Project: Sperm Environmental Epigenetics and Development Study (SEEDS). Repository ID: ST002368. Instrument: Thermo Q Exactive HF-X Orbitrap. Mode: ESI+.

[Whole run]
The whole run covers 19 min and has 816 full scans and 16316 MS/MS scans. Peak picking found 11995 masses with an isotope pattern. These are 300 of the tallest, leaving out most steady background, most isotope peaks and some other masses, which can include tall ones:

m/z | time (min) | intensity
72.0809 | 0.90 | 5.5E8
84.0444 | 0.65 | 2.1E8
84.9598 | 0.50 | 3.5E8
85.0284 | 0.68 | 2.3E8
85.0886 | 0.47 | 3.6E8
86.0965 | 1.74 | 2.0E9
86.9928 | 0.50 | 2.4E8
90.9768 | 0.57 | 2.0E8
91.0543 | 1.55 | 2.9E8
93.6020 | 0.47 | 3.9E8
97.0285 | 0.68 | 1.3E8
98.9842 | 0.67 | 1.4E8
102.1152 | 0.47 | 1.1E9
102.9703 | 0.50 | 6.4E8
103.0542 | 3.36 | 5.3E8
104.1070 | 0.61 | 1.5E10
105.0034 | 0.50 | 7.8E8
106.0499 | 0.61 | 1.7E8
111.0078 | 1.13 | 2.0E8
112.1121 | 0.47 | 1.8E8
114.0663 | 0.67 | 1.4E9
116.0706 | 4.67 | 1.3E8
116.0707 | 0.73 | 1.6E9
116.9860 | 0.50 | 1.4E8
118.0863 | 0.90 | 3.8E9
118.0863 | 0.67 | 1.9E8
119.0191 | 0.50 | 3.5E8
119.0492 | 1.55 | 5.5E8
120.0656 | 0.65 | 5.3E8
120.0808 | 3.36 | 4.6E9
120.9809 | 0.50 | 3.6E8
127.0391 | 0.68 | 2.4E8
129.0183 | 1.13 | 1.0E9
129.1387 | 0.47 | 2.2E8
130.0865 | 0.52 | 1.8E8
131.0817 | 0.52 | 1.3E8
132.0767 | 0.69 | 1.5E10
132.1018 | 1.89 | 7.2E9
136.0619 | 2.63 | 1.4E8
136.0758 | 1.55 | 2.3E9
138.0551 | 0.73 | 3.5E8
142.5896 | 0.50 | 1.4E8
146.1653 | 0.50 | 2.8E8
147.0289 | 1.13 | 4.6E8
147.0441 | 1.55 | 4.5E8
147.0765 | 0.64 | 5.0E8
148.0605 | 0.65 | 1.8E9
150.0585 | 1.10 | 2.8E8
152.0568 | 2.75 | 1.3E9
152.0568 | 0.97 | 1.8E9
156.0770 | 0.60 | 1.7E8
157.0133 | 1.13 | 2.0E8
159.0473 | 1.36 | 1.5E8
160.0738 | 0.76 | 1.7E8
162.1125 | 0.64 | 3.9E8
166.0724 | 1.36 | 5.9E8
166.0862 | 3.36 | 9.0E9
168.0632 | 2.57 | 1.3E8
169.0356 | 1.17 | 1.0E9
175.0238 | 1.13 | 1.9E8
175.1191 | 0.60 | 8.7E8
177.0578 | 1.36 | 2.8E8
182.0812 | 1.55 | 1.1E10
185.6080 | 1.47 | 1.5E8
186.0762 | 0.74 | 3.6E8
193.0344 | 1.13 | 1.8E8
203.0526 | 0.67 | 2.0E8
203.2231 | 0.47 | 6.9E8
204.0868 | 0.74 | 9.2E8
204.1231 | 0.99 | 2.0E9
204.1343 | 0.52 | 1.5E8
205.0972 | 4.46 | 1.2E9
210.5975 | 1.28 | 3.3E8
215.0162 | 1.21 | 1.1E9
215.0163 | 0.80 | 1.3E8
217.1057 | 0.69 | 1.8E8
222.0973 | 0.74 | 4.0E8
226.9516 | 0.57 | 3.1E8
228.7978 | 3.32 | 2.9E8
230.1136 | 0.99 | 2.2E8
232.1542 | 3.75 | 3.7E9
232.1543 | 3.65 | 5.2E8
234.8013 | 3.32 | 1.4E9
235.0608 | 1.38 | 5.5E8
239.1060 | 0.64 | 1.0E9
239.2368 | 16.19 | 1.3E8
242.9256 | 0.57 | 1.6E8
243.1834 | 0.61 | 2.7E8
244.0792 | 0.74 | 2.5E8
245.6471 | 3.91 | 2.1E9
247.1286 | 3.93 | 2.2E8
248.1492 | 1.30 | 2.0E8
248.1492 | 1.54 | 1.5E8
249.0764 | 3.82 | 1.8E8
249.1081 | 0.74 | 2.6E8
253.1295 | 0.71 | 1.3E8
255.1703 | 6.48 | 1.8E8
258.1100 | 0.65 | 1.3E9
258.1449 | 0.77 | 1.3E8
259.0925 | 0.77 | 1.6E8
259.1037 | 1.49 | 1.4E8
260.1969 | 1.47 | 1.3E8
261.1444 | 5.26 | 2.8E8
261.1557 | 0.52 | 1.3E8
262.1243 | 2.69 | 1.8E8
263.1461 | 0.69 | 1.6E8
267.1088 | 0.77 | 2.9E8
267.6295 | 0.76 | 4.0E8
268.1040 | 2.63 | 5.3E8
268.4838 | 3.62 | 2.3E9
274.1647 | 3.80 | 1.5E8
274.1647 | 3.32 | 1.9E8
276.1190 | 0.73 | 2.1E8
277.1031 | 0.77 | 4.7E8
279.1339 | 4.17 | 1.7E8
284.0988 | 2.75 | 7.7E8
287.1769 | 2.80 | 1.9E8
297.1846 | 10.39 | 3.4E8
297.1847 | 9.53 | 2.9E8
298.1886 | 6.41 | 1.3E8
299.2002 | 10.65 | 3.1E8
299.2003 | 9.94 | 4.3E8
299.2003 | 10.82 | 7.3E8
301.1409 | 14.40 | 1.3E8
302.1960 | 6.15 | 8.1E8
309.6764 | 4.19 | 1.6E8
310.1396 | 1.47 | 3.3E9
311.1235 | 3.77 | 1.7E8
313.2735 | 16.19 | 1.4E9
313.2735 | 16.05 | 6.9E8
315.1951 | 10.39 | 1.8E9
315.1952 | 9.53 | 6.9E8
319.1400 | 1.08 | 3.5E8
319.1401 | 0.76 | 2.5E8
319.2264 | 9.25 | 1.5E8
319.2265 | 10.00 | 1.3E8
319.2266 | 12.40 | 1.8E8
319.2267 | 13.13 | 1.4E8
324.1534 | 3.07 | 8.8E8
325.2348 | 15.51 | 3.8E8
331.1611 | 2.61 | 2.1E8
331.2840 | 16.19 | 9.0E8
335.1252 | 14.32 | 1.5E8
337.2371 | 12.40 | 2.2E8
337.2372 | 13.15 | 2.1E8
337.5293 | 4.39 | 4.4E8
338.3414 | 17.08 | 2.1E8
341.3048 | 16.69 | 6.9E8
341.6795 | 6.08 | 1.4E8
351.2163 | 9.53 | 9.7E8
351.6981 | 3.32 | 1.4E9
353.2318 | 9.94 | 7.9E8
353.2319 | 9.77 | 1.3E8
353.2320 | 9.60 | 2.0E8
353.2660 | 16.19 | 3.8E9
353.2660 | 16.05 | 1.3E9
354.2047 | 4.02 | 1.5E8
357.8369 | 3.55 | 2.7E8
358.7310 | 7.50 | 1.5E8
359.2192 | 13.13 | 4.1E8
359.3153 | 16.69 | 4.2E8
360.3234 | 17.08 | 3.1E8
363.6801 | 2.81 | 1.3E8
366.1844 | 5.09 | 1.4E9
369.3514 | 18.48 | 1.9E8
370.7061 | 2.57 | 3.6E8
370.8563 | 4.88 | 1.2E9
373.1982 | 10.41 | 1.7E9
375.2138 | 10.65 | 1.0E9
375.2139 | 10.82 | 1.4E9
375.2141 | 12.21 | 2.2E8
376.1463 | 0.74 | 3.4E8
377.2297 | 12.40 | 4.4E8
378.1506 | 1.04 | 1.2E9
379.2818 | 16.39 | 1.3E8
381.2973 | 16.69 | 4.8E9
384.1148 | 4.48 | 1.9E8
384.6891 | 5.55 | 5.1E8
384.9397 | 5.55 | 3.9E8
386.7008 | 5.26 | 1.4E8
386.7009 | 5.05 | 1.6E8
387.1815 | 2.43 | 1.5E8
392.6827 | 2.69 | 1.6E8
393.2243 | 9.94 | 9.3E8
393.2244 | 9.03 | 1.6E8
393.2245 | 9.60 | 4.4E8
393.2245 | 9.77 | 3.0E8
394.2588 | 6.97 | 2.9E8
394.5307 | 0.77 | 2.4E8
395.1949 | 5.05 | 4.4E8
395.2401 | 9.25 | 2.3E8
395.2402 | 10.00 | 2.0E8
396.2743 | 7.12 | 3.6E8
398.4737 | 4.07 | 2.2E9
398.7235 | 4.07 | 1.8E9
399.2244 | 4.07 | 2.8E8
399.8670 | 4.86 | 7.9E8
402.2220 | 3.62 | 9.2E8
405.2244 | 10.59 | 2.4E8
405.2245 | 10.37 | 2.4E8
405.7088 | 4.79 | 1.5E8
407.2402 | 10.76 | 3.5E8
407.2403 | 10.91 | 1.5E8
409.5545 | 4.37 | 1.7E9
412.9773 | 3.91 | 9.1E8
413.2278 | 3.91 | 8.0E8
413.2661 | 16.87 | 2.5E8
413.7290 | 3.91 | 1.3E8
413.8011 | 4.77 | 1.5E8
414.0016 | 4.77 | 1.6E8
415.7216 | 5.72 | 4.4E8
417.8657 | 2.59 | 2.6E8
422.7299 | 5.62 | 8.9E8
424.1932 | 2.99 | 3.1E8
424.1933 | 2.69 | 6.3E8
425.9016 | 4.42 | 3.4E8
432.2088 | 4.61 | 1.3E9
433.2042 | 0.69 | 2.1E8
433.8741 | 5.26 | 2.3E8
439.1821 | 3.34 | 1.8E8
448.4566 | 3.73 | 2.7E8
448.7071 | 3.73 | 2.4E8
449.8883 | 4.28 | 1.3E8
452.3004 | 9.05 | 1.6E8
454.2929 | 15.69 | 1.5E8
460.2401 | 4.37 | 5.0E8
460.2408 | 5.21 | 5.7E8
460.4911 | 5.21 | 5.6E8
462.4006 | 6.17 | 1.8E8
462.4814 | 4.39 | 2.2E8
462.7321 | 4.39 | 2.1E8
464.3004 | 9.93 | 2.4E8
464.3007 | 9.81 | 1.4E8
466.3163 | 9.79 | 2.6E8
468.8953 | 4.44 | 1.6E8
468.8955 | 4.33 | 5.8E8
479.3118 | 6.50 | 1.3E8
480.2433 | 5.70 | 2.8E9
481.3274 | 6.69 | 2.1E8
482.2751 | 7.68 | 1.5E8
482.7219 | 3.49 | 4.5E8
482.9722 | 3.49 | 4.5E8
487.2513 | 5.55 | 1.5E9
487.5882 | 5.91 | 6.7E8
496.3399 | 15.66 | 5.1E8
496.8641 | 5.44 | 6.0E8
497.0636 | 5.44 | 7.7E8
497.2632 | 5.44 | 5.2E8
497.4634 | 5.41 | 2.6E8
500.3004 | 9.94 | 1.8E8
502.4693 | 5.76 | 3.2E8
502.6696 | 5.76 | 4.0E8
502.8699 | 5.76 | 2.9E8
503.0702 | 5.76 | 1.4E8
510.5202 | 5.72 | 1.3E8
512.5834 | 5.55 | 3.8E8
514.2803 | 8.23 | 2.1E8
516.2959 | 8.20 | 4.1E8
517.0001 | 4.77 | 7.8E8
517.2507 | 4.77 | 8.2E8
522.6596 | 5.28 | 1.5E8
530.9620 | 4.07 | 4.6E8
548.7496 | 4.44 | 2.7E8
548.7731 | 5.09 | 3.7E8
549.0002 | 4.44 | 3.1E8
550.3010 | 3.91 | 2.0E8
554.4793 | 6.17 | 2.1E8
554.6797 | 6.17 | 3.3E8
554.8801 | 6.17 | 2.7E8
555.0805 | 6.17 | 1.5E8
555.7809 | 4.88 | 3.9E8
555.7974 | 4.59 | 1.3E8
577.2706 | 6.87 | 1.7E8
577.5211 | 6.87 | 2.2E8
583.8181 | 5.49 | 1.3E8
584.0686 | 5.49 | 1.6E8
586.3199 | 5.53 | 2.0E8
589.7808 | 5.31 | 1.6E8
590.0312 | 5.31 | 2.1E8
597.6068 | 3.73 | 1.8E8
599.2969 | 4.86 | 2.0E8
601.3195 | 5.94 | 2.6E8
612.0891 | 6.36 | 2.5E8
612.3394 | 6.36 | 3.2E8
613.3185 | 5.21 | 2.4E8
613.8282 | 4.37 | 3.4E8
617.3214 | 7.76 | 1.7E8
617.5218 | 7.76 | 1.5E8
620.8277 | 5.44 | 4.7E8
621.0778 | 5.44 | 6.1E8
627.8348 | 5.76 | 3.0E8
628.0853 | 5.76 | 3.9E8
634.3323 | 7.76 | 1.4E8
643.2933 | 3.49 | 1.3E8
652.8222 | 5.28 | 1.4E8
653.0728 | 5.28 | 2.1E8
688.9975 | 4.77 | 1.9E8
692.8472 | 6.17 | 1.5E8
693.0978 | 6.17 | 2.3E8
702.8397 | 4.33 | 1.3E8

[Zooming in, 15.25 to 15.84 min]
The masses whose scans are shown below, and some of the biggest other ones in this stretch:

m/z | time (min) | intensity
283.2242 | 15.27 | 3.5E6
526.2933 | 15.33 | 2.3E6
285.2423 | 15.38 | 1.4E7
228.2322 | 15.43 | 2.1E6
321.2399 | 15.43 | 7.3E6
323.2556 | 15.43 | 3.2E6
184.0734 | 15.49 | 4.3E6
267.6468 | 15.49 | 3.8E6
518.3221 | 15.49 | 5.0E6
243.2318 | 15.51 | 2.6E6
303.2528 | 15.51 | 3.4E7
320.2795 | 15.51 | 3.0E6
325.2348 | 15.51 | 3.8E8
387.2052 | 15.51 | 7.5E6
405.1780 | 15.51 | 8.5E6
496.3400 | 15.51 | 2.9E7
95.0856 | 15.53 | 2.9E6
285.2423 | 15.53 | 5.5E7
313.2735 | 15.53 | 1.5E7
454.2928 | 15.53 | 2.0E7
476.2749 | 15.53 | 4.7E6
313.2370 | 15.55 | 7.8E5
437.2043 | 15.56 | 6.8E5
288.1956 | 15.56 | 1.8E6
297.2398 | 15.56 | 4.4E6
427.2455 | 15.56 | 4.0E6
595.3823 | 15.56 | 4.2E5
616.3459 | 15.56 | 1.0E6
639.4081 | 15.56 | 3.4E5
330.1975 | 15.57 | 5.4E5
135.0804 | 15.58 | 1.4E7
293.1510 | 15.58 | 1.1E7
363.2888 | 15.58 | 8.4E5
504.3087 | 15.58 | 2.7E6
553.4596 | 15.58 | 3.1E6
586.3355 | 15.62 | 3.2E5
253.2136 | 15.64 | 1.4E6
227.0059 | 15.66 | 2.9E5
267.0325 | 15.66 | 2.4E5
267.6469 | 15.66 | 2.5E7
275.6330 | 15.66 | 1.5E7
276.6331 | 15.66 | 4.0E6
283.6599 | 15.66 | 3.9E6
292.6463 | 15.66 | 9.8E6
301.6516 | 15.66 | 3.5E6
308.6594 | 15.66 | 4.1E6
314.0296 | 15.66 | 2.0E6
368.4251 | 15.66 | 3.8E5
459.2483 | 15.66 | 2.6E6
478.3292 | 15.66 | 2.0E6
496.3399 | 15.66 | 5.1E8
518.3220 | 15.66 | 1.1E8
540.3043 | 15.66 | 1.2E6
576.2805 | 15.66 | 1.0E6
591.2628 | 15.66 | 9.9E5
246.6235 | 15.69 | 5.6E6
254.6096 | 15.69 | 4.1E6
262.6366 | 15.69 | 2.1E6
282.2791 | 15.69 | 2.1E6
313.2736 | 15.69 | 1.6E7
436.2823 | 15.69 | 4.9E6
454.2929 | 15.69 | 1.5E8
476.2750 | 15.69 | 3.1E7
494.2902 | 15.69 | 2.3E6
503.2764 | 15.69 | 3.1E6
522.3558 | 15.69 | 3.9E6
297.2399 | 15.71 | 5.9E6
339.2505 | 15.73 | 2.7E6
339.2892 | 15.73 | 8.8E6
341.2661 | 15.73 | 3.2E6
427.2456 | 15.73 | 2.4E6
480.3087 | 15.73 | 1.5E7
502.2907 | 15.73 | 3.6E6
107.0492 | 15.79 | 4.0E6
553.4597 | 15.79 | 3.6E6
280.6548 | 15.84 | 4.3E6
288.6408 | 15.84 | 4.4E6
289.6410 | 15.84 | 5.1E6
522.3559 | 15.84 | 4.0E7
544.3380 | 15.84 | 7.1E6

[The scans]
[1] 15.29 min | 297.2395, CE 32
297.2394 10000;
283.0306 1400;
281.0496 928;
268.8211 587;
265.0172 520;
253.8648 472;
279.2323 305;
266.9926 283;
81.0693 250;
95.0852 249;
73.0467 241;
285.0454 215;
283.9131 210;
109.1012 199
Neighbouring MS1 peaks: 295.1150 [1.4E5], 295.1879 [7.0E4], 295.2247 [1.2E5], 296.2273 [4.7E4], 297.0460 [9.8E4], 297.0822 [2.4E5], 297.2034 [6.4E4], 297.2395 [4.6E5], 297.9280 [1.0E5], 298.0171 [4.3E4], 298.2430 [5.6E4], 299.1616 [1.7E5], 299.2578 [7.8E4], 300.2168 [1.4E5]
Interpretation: By mass alone: 95.0852 C7H11+. The spectrum may be mixed.

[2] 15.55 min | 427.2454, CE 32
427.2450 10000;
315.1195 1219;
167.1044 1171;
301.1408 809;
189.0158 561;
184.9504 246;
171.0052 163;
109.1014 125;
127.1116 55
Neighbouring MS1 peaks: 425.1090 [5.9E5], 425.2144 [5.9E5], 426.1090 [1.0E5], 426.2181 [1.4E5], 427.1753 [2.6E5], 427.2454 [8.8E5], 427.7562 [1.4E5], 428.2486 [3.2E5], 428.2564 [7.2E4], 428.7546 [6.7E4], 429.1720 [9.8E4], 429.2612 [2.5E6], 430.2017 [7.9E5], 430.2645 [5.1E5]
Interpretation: Ion C24H36NaO5+, likely [M+Na]+ of C24H36O5; structure open. Estimated probability 0.98. Likely class: Benzene and substituted derivatives.
Peaks: m/z 109.1014 C8H13+; m/z 127.1116 C8H15O+; m/z 167.1044 C8H16NaO2+; m/z 189.0158 C8H6NaO4+; m/z 301.1408 C16H22NaO4+; m/z 315.1195 C16H20NaO5+; m/z 427.2450 C24H36NaO5+ precursor
Chance of each structure for C24H36O5 [M+Na]+: 0.08 CCCCC(CC)COC(=O)c1ccccc1C(=O)OCC(CC)CCC(C)=O (in silico); 0.05 2-O-octanoyl 1-O-octyl benzene-1,2-dicarboxylate, CCCCCCCCOC(=O)c1ccccc1C(=O)OC(=O)CCCCCCC; 0.87 not listed

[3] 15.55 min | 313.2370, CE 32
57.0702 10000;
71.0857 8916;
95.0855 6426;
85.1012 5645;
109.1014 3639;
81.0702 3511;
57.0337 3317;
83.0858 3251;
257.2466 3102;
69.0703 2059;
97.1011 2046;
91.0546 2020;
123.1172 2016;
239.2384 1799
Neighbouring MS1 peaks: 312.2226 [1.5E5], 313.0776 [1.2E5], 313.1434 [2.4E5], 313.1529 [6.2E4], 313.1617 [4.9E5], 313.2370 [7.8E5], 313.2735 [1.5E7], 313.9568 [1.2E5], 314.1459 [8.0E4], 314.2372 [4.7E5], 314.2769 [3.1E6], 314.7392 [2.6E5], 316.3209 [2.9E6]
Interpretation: The ion is C18H33O4+. Estimated probability 0.95.
Peaks: m/z 57.0337 C3H5O+; m/z 57.0702 C4H9+; m/z 69.0703 C5H9+; m/z 71.0857 C5H11+; m/z 81.0702 C6H9+; m/z 83.0858 C6H11+; m/z 85.1012 C6H13+; m/z 91.0546 C7H7+; m/z 95.0855 C7H11+; m/z 97.1011 C7H13+; m/z 109.1014 C8H13+; m/z 123.1172 C9H15+

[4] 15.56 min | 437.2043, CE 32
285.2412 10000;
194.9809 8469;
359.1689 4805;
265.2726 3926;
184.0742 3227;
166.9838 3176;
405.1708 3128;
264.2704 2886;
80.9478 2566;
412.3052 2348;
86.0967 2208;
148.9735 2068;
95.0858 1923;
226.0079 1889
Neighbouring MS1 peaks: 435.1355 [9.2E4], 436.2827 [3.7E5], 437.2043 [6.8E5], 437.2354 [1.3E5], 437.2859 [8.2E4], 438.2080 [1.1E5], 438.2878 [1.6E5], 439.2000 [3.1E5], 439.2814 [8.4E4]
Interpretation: By mass alone: 95.0858 C7H11+, 86.0967 C5H12N+.

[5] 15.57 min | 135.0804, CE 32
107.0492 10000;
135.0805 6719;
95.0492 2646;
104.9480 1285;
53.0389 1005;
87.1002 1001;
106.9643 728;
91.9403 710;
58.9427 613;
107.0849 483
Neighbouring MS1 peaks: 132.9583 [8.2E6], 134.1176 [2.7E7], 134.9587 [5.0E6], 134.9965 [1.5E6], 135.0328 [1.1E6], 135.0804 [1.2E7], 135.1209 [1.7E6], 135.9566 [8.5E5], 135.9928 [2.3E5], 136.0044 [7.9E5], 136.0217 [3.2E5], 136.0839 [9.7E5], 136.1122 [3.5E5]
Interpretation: The ion is C9H11O+. Estimated probability 0.99.
Peaks: m/z 53.0389 C4H5+ (loss of C5H6O); m/z 95.0492 C6H7O+ (loss of C3H4); m/z 107.0492 C7H7O+ (loss of C2H4); m/z 107.0849 C8H11+ (loss of CO); m/z 135.0805 C9H11O+ precursor

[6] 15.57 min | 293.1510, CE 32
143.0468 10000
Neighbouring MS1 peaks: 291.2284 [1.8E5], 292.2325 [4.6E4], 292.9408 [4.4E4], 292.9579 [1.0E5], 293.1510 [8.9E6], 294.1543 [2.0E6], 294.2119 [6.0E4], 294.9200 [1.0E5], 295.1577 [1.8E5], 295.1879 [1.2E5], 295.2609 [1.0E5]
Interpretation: The ion is C18H22NaO2+. This ion alone may not settle the call. Estimated probability 0.98.
Peaks: m/z 143.0468 C8H8NaO+

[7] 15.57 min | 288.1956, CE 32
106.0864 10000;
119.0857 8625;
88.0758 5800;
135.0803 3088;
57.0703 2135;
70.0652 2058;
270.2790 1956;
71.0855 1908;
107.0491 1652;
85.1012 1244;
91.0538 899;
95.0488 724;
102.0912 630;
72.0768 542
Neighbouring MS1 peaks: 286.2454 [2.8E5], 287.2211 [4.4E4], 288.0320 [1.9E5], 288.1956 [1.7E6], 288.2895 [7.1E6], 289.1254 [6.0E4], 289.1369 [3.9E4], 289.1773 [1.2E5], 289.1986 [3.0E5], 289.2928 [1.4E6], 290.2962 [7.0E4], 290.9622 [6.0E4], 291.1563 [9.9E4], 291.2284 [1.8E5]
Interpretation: The ion is C18H26NO2+. Estimated probability 1.00.
Peaks: m/z 57.0703 C4H9+; m/z 71.0855 C5H11+; m/z 85.1012 C6H13+; m/z 91.0538 C7H7+; m/z 95.0488 C6H7O+; m/z 107.0491 C7H7O+; m/z 119.0857 C9H11+; m/z 135.0803 C9H11O+

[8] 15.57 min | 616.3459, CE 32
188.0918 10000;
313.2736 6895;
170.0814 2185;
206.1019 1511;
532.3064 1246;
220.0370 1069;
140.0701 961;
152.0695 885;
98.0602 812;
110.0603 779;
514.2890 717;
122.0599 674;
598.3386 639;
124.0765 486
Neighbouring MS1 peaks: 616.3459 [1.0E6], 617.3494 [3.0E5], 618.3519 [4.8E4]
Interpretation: Ion C27H55NO12P+, likely [M+H]+ of C27H54NO12P; structure open. Estimated probability 0.85. Likely class: Glycerophospholipids.
Peaks: m/z 98.0602 C5H8NO+; m/z 110.0603 C6H8NO+; m/z 122.0599 C7H8NO+; m/z 124.0765 C7H10NO+; m/z 140.0701 C7H10NO2+; m/z 170.0814 C8H12NO3+; m/z 188.0918 C8H14NO4+; m/z 206.1019 C8H16NO5+; m/z 220.0370 C7H11NO5P+; m/z 313.2736 C19H37O3+
Chance of each structure for C27H54NO12P [M+H]+: 0.41 CCCCCCCCCCCCCCCC(=O)OCC(O)COP(=O)(O)OCCNCC1(O)OCC(O)C(O)C1O; 0.13 CCCCCCCCCCCCCCCC(=O)OC(CO)COP(=O)(O)OCCNCC1(O)OCC(O)C(O)C1O; 0.46 not listed

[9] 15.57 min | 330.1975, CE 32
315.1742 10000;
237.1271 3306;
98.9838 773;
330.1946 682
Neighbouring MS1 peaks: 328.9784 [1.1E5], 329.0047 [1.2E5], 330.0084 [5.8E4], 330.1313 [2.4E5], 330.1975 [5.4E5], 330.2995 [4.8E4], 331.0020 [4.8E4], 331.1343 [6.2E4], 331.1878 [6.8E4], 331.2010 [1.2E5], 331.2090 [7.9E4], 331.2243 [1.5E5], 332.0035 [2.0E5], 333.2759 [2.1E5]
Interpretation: Formula candidates: C22H24N3+ 0.26.

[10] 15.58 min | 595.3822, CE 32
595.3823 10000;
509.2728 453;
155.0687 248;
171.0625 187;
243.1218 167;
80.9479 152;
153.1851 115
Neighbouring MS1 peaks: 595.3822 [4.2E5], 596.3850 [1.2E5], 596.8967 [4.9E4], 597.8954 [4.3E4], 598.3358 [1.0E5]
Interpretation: Ion formula probably C33H55O9+. A better scan would help confirm this.

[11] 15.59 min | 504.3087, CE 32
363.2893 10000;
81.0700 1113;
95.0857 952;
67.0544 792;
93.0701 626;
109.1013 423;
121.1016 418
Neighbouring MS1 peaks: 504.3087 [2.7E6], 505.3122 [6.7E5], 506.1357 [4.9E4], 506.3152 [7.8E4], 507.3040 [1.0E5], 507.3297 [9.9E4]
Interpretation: Level 3: LPE 20:3 | C25H46NO7P | [M+H]+.
Peaks: m/z 67.0544 C5H7+; m/z 81.0700 C6H9+; m/z 93.0701 C7H9+; m/z 95.0857 C7H11+; m/z 109.1013 C8H13+; m/z 121.1016 C9H13+; m/z 363.2893 C23H39O3+

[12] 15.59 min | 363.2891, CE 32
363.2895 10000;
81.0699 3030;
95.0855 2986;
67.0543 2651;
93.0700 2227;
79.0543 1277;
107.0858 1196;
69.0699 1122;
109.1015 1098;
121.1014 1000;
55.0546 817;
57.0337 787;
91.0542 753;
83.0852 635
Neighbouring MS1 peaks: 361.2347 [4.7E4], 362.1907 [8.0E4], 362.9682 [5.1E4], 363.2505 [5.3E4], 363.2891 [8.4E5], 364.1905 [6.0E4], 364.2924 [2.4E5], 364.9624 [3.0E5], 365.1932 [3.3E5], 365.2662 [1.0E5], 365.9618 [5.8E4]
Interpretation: Appears at about the same time as scan 11, whose fragments include this mass, so it may be a piece formed before the scan. From this scan alone: The ion is C23H39O3+. Estimated probability 1.00.
Peaks: m/z 55.0546 C4H7+; m/z 57.0337 C3H5O+; m/z 67.0543 C5H7+; m/z 69.0699 C5H9+; m/z 79.0543 C6H7+; m/z 81.0699 C6H9+; m/z 83.0852 C6H11+; m/z 91.0542 C7H7+; m/z 93.0700 C7H9+; m/z 95.0855 C7H11+; m/z 107.0858 C8H11+; m/z 109.1015 C8H13+; m/z 121.1014 C9H13+; m/z 363.2895 C23H39O3+ precursor

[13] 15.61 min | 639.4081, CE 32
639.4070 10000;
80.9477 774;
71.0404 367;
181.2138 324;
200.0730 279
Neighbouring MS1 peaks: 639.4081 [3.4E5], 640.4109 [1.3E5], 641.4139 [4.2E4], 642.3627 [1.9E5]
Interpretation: Ion formula probably C33H60NaO10+. A better scan would help confirm this.

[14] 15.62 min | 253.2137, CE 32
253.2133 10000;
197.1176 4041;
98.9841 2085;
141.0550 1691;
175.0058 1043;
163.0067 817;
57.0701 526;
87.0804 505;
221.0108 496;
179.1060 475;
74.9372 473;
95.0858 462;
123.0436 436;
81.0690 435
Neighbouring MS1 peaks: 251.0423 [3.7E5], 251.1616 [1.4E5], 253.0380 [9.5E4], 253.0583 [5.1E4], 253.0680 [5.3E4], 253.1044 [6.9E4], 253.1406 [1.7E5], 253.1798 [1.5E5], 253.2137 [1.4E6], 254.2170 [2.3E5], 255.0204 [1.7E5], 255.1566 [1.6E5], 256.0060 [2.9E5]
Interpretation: By mass alone: 87.0804 C5H11O+, 57.0701 C4H9+.

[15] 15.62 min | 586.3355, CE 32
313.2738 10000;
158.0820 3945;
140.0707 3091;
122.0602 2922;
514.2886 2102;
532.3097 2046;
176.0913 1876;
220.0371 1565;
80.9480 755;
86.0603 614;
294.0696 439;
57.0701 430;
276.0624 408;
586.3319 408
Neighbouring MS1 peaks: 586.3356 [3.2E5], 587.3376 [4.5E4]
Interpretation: Ion C26H53NO11P+, likely [M+H]+ of C26H52NO11P; structure open. Estimated probability 0.72.
Peaks: m/z 57.0701 C4H9+; m/z 86.0603 C4H8NO+; m/z 122.0602 C7H8NO+; m/z 140.0707 C7H10NO2+; m/z 158.0820 C7H12NO3+; m/z 176.0913 C7H14NO4+; m/z 220.0371 C7H11NO5P+; m/z 276.0624 C10H15NO6P+; m/z 313.2738 C19H37O3+; m/z 586.3319 C26H53NO11P+ precursor

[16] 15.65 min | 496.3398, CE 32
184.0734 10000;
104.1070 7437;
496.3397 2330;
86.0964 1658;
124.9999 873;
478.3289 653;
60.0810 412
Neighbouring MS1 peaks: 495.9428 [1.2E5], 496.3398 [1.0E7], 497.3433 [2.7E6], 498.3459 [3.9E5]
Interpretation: Level 3: LPC 16:0 | C24H50NO7P | [M+H]+.
Peaks: m/z 60.0810 C3H10N+; m/z 86.0964 C5H12N+; m/z 104.1070 C5H14NO+; m/z 124.9999 C2H6O4P+; m/z 184.0734 C5H15NO4P+; m/z 478.3289 C24H49NO6P+ (loss of H2O); m/z 496.3397 C24H51NO7P+ precursor

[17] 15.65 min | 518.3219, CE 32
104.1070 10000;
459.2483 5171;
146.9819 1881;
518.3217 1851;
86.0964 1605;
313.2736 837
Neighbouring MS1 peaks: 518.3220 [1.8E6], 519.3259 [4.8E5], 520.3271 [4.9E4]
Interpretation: Comes out with scan 16, and together they fit one molecule, C24H50NO7P, as [M+H]+ there and [M+Na]+ here. C24H50NO7P, seen as [M+Na]+: LPC 16:0. Class: lysophosphatidylcholine.
Peaks: m/z 86.0964 C5H12N+; m/z 104.1070 C5H14NO+; m/z 146.9819 C2H5NaO4P+; m/z 313.2736 C19H37O3+; m/z 459.2483 C21H41NaO7P+ (loss of C3H9N); m/z 518.3217 C24H50NNaO7P+ precursor

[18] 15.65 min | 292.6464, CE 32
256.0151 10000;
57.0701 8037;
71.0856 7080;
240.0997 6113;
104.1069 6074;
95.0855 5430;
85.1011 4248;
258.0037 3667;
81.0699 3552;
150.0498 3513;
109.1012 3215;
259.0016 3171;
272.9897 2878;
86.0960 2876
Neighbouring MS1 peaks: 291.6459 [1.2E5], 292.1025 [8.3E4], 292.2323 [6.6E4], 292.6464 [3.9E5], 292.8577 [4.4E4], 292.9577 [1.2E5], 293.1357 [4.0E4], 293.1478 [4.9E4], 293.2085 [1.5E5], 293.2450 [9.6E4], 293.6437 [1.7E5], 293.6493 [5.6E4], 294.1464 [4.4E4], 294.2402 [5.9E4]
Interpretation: By mass alone: 86.0960 C5H12N+, 85.1011 C6H13+, 81.0699 C6H9+, 71.0856 C5H11+, 57.0701 C4H9+. The spectrum may be mixed.

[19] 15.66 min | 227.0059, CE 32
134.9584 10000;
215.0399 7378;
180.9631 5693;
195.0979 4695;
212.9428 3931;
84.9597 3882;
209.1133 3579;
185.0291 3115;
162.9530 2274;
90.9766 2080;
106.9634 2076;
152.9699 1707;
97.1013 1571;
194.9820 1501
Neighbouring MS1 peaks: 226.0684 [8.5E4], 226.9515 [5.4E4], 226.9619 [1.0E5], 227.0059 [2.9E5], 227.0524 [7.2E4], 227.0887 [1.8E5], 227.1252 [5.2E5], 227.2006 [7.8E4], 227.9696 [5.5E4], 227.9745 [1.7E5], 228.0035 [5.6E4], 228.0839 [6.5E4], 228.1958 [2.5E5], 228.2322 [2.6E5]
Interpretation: Neutral losses: C2H6O to 180.9631. The spectrum may be mixed.

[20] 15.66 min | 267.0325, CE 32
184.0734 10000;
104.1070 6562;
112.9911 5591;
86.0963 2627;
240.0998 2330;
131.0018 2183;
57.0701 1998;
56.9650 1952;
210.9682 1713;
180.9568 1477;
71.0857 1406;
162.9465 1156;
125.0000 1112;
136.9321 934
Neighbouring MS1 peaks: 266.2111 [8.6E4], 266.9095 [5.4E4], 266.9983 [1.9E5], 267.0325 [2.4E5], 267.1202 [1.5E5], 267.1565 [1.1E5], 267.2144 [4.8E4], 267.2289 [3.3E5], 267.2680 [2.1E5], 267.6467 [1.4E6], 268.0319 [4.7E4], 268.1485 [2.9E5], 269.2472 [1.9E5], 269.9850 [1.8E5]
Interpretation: By mass alone: 57.0701 C4H9+. The spectrum may be mixed.

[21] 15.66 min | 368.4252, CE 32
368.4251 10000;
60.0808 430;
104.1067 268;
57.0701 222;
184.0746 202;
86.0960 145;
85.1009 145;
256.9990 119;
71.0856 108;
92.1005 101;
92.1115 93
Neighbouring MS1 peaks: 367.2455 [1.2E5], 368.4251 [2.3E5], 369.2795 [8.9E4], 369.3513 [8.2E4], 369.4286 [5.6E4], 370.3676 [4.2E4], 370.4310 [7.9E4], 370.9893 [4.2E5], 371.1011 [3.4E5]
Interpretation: By mass alone: 104.1067 C5H14NO+, 86.0960 C5H12N+, 85.1009 C6H13+, 71.0856 C5H11+, 60.0808 C3H10N+, 57.0701 C4H9+. Often a marker: 104.1067 (choline); isomers are possible.

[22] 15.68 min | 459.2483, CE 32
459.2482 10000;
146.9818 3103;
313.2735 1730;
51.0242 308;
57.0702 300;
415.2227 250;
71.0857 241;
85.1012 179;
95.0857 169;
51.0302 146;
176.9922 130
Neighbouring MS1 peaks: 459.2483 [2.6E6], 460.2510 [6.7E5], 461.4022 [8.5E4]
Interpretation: Ion formula probably C21H41NaO7P+. Estimated probability 0.59. Likely class: Glycerophospholipids.
Peaks: m/z 57.0702 C4H9+; m/z 71.0857 C5H11+; m/z 85.1012 C6H13+; m/z 95.0857 C7H11+; m/z 146.9818 C2H5NaO4P+; m/z 176.9922 C3H7NaO5P+; m/z 313.2735 C19H37O3+; m/z 415.2227 C19H37NaO6P+ (loss of C2H4O); m/z 459.2482 C21H41NaO7P+ precursor
Chance of each structure for C21H41O7P [M+Na]+: 0.12 CCCCCCCCCCCCCCCC(=O)OCC(O)COP1(=O)OCCO1 (in silico); 0.88 not listed

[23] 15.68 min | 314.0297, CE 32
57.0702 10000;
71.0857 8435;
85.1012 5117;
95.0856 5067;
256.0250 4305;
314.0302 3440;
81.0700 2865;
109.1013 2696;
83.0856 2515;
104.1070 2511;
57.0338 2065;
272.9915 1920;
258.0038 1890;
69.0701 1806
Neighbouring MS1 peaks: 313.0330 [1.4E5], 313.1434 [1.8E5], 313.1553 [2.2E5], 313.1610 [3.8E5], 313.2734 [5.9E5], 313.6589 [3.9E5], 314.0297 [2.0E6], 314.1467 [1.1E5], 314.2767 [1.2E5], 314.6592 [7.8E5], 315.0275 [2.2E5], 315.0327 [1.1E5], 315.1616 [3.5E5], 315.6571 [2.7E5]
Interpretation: Formula candidates: C8H14ClN3O6P+ 0.13. By mass alone: 109.1013 C8H13+, 104.1070 C5H14NO+, 95.0856 C7H11+, 85.1012 C6H13+, 83.0856 C6H11+, 81.0700 C6H9+, 71.0857 C5H11+, 69.0701 C5H9+, 57.0702 C4H9+, 57.0338 C3H5O+. Often a marker: 104.1070 (choline); isomers are possible.

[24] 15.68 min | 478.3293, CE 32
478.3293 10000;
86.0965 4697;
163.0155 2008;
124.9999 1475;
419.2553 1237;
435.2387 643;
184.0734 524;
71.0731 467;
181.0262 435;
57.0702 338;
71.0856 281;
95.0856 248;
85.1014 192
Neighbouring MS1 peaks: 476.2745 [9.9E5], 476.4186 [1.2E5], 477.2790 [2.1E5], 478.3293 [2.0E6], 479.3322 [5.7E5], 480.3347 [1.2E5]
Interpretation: Appears at about the same time as scan 16, and the two masses fit one molecule, C24H50NO7P, as [M+H]+ there and [M+H-H2O]+ here. Likely the lipid LPC 16:0 (C24H50NO7P, [M+H-H2O]+). Estimated probability 0.81.
Peaks: m/z 57.0702 C4H9+; m/z 71.0856 C5H11+; m/z 85.1014 C6H13+; m/z 86.0965 C5H12N+; m/z 95.0856 C7H11+; m/z 124.9999 C2H6O4P+; m/z 163.0155 C5H8O4P+; m/z 181.0262 C5H10O5P+; m/z 184.0734 C5H15NO4P+; m/z 419.2553 C21H40O6P+ (loss of C3H9N); m/z 478.3293 C24H49NO6P+ precursor

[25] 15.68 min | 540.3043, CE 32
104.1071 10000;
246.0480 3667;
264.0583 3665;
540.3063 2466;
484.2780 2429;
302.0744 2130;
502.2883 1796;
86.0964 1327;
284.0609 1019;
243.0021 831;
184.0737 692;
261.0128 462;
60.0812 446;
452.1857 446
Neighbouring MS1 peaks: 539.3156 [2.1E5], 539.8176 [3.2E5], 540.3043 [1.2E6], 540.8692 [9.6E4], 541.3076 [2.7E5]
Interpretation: Comes out with scan 16, and the two masses fit one molecule, C24H50NO7P, as [M+H]+ there and [M+2Na-H]+ here. Without that clue: By mass alone: 104.1071 C5H14NO+, 86.0964 C5H12N+. Often a marker: 104.1071 (choline); isomers are possible.

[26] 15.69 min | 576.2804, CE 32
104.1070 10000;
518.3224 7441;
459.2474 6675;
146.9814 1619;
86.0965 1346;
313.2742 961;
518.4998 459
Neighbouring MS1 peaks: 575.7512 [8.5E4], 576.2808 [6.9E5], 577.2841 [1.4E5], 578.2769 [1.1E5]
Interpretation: By mass alone: 104.1070 C5H14NO+, 86.0965 C5H12N+. Often a marker: 104.1070 (choline); isomers are possible.

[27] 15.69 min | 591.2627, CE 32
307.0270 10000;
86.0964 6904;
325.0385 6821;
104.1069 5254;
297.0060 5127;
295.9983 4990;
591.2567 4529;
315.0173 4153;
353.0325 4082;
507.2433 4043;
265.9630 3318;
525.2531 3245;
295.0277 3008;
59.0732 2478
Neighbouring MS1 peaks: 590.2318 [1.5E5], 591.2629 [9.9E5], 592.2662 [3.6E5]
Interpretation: By mass alone: 104.1069 C5H14NO+, 86.0964 C5H12N+. Often a marker: 104.1069 (choline); isomers are possible.

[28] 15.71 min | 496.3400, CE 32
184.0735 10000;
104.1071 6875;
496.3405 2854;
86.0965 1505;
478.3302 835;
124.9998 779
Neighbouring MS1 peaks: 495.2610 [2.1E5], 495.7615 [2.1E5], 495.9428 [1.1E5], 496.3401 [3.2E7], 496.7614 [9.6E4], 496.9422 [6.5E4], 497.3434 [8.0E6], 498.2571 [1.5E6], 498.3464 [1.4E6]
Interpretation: Level 3: LPC 16:0 | C24H50NO7P | [M+H]+.
Peaks: m/z 86.0965 C5H12N+; m/z 104.1071 C5H14NO+; m/z 124.9998 C2H6O4P+; m/z 184.0735 C5H15NO4P+; m/z 478.3302 C24H49NO6P+ (loss of H2O); m/z 496.3405 C24H51NO7P+ precursor

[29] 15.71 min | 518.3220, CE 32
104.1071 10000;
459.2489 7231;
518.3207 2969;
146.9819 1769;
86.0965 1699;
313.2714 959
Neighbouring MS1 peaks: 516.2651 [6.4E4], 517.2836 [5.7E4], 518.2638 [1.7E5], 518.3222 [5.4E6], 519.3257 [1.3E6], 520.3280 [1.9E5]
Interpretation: Appears at about the same time as scan 16, and together they fit one molecule, C24H50NO7P, as [M+H]+ there and [M+Na]+ here. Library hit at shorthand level: LPC 16:0 | C24H50NO7P | [M+Na]+. The spectrum gives chain length, not branching or attachment site. Belongs to lysophosphatidylcholine.
Peaks: m/z 86.0965 C5H12N+; m/z 104.1071 C5H14NO+; m/z 146.9819 C2H5NaO4P+; m/z 459.2489 C21H41NaO7P+ (loss of C3H9N); m/z 518.3207 C24H50NNaO7P+ precursor

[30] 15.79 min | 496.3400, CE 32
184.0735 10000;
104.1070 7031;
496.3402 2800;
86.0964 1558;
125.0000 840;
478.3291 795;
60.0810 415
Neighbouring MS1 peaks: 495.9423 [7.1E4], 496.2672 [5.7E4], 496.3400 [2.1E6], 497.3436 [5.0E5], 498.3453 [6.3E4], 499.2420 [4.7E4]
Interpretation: Fragments are those of a lysophosphatidylcholine. Mass fits LPC 16:0, C24H50NO7P, as [M+H]+.
Peaks: m/z 60.0810 C3H10N+; m/z 86.0964 C5H12N+; m/z 104.1070 C5H14NO+; m/z 125.0000 C2H6O4P+; m/z 184.0735 C5H15NO4P+; m/z 478.3291 C24H49NO6P+ (loss of H2O); m/z 496.3402 C24H51NO7P+ precursor

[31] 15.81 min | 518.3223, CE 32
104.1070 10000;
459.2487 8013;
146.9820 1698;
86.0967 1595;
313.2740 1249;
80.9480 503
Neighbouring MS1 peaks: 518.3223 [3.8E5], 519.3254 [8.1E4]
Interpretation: Comes out with scan 16, and together they fit one molecule, C24H50NO7P, as [M+H]+ there and [M+Na]+ here. Lipid LPC 16:0 (C24H50NO7P, [M+Na]+), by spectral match. Branching and the place of the chain on the backbone are not determined.
Peaks: m/z 86.0967 C5H12N+; m/z 104.1070 C5H14NO+; m/z 146.9820 C2H5NaO4P+; m/z 313.2740 C19H37O3+; m/z 459.2487 C21H41NaO7P+ (loss of C3H9N)

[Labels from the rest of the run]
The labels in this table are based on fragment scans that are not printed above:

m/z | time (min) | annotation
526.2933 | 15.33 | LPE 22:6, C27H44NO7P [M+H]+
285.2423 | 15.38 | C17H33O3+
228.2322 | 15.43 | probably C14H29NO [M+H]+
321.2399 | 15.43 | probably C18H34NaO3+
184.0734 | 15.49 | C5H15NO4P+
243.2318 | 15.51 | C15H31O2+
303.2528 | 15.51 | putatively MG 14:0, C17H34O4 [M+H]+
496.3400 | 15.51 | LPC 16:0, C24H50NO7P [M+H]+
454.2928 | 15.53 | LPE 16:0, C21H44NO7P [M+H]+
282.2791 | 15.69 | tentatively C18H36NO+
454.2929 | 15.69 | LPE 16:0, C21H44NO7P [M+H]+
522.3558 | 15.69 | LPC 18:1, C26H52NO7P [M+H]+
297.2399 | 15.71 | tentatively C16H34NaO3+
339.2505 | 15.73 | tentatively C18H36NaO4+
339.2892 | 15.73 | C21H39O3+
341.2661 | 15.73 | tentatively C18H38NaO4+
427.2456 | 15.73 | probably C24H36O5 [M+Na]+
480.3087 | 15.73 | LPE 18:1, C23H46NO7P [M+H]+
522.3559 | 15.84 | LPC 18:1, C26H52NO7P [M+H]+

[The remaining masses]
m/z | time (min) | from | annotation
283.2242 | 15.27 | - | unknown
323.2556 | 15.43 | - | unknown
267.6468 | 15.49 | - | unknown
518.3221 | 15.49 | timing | probably [M+Na]+ of the molecule that gives 496.3400 (LPC 16:0)
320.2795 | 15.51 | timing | probably [M+NH4]+ of the molecule that gives 303.2528 (putatively MG 14:0)
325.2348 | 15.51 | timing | probably [M+Na]+ of the molecule that gives 303.2528 (putatively MG 14:0)
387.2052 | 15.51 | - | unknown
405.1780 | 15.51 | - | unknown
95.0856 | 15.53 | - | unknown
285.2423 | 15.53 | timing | probably [M+H-H2O]+ of the molecule that gives 303.2528 (putatively MG 14:0)
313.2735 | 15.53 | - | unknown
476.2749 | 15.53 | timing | probably [M+Na]+ of the molecule that gives 454.2928 (LPE 16:0)
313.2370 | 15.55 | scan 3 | C18H33O4+
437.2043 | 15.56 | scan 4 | unknown
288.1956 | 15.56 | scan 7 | C18H26NO2+
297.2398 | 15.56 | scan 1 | unknown
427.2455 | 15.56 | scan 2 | probably C24H36O5 [M+Na]+
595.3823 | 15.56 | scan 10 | tentatively C33H55O9+
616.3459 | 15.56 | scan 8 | probably C27H54NO12P [M+H]+
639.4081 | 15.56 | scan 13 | tentatively C33H60NaO10+
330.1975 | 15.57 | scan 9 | unknown
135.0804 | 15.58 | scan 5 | C9H11O+
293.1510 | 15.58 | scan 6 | probably C18H22NaO2+
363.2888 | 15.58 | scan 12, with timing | C23H39O3+, probably an in-source fragment of the molecule that gives 504.3087 (LPE 20:3)
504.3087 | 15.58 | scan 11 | LPE 20:3, C25H46NO7P [M+H]+
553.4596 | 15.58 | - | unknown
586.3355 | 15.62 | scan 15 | probably C26H52NO11P [M+H]+
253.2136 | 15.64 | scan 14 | unknown
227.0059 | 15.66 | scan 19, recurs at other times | unknown (perhaps background, or a peak's tail)
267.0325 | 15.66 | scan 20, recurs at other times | unknown (perhaps background, or a peak's tail)
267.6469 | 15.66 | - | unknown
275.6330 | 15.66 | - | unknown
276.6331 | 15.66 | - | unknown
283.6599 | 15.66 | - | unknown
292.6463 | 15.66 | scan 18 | unknown
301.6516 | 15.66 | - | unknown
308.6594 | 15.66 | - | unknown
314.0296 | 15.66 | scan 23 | unknown
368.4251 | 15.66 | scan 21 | unknown
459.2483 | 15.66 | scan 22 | tentatively C21H41NaO7P+
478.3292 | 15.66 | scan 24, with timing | probably [M+H-H2O]+ of the molecule that gives 496.3399 (LPC 16:0)
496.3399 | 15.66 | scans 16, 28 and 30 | LPC 16:0, C24H50NO7P [M+H]+
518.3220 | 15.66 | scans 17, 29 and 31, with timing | probably [M+Na]+ of the molecule that gives 496.3399 (LPC 16:0)
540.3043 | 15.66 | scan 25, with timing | probably [M+2Na-H]+ of the molecule that gives 496.3399 (LPC 16:0)
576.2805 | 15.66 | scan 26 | unknown
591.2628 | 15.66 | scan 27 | unknown
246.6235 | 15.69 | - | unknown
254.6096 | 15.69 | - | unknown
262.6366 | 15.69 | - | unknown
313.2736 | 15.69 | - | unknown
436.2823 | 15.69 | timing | probably [M+H-H2O]+ of the molecule that gives 454.2929 (LPE 16:0)
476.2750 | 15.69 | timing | probably [M+Na]+ of the molecule that gives 454.2929 (LPE 16:0)
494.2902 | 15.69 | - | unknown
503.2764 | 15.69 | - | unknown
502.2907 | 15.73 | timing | probably [M+Na]+ of the molecule that gives 480.3087 (LPE 18:1)
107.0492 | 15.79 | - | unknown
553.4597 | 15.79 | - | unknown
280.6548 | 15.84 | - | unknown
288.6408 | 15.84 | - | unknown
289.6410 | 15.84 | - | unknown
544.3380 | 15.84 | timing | probably [M+Na]+ of the molecule that gives 522.3559 (LPC 18:1)

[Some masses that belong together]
- At 15.51 min, 4 masses probably come from one molecule, putatively MG 14:0 (C17H34O4): 303.2528 [M+H]+, 325.2348 [M+Na]+, 320.2795 [M+NH4]+ and 285.2423 [M+H-H2O]+.
- At 15.51 min, 2 masses probably come from one molecule, LPC 16:0 (C24H50NO7P): 496.3400 [M+H]+ and 518.3221 [M+Na]+.
- At 15.53 min, 2 masses probably come from one molecule, LPE 16:0 (C21H44NO7P): 454.2928 [M+H]+ and 476.2749 [M+Na]+.
- At 15.58 min, 2 masses probably come from one molecule, LPE 20:3 (C25H46NO7P): 504.3087 [M+H]+ and 363.2888 fragment.
- At 15.66 min, 4 masses probably come from one molecule, LPC 16:0 (C24H50NO7P): 496.3399 [M+H]+, 518.3220 [M+Na]+, 478.3292 [M+H-H2O]+ and 540.3043 [M+2Na-H]+.
- At 15.69 min, 3 masses probably come from one molecule, LPE 16:0 (C21H44NO7P): 454.2929 [M+H]+, 476.2750 [M+Na]+ and 436.2823 [M+H-H2O]+.
- At 15.73 min, 2 masses probably come from one molecule, LPE 18:1 (C23H46NO7P): 480.3087 [M+H]+ and 502.2907 [M+Na]+.
- At 15.84 min, 2 masses probably come from one molecule, LPC 18:1 (C26H52NO7P): 522.3559 [M+H]+ and 544.3380 [M+Na]+.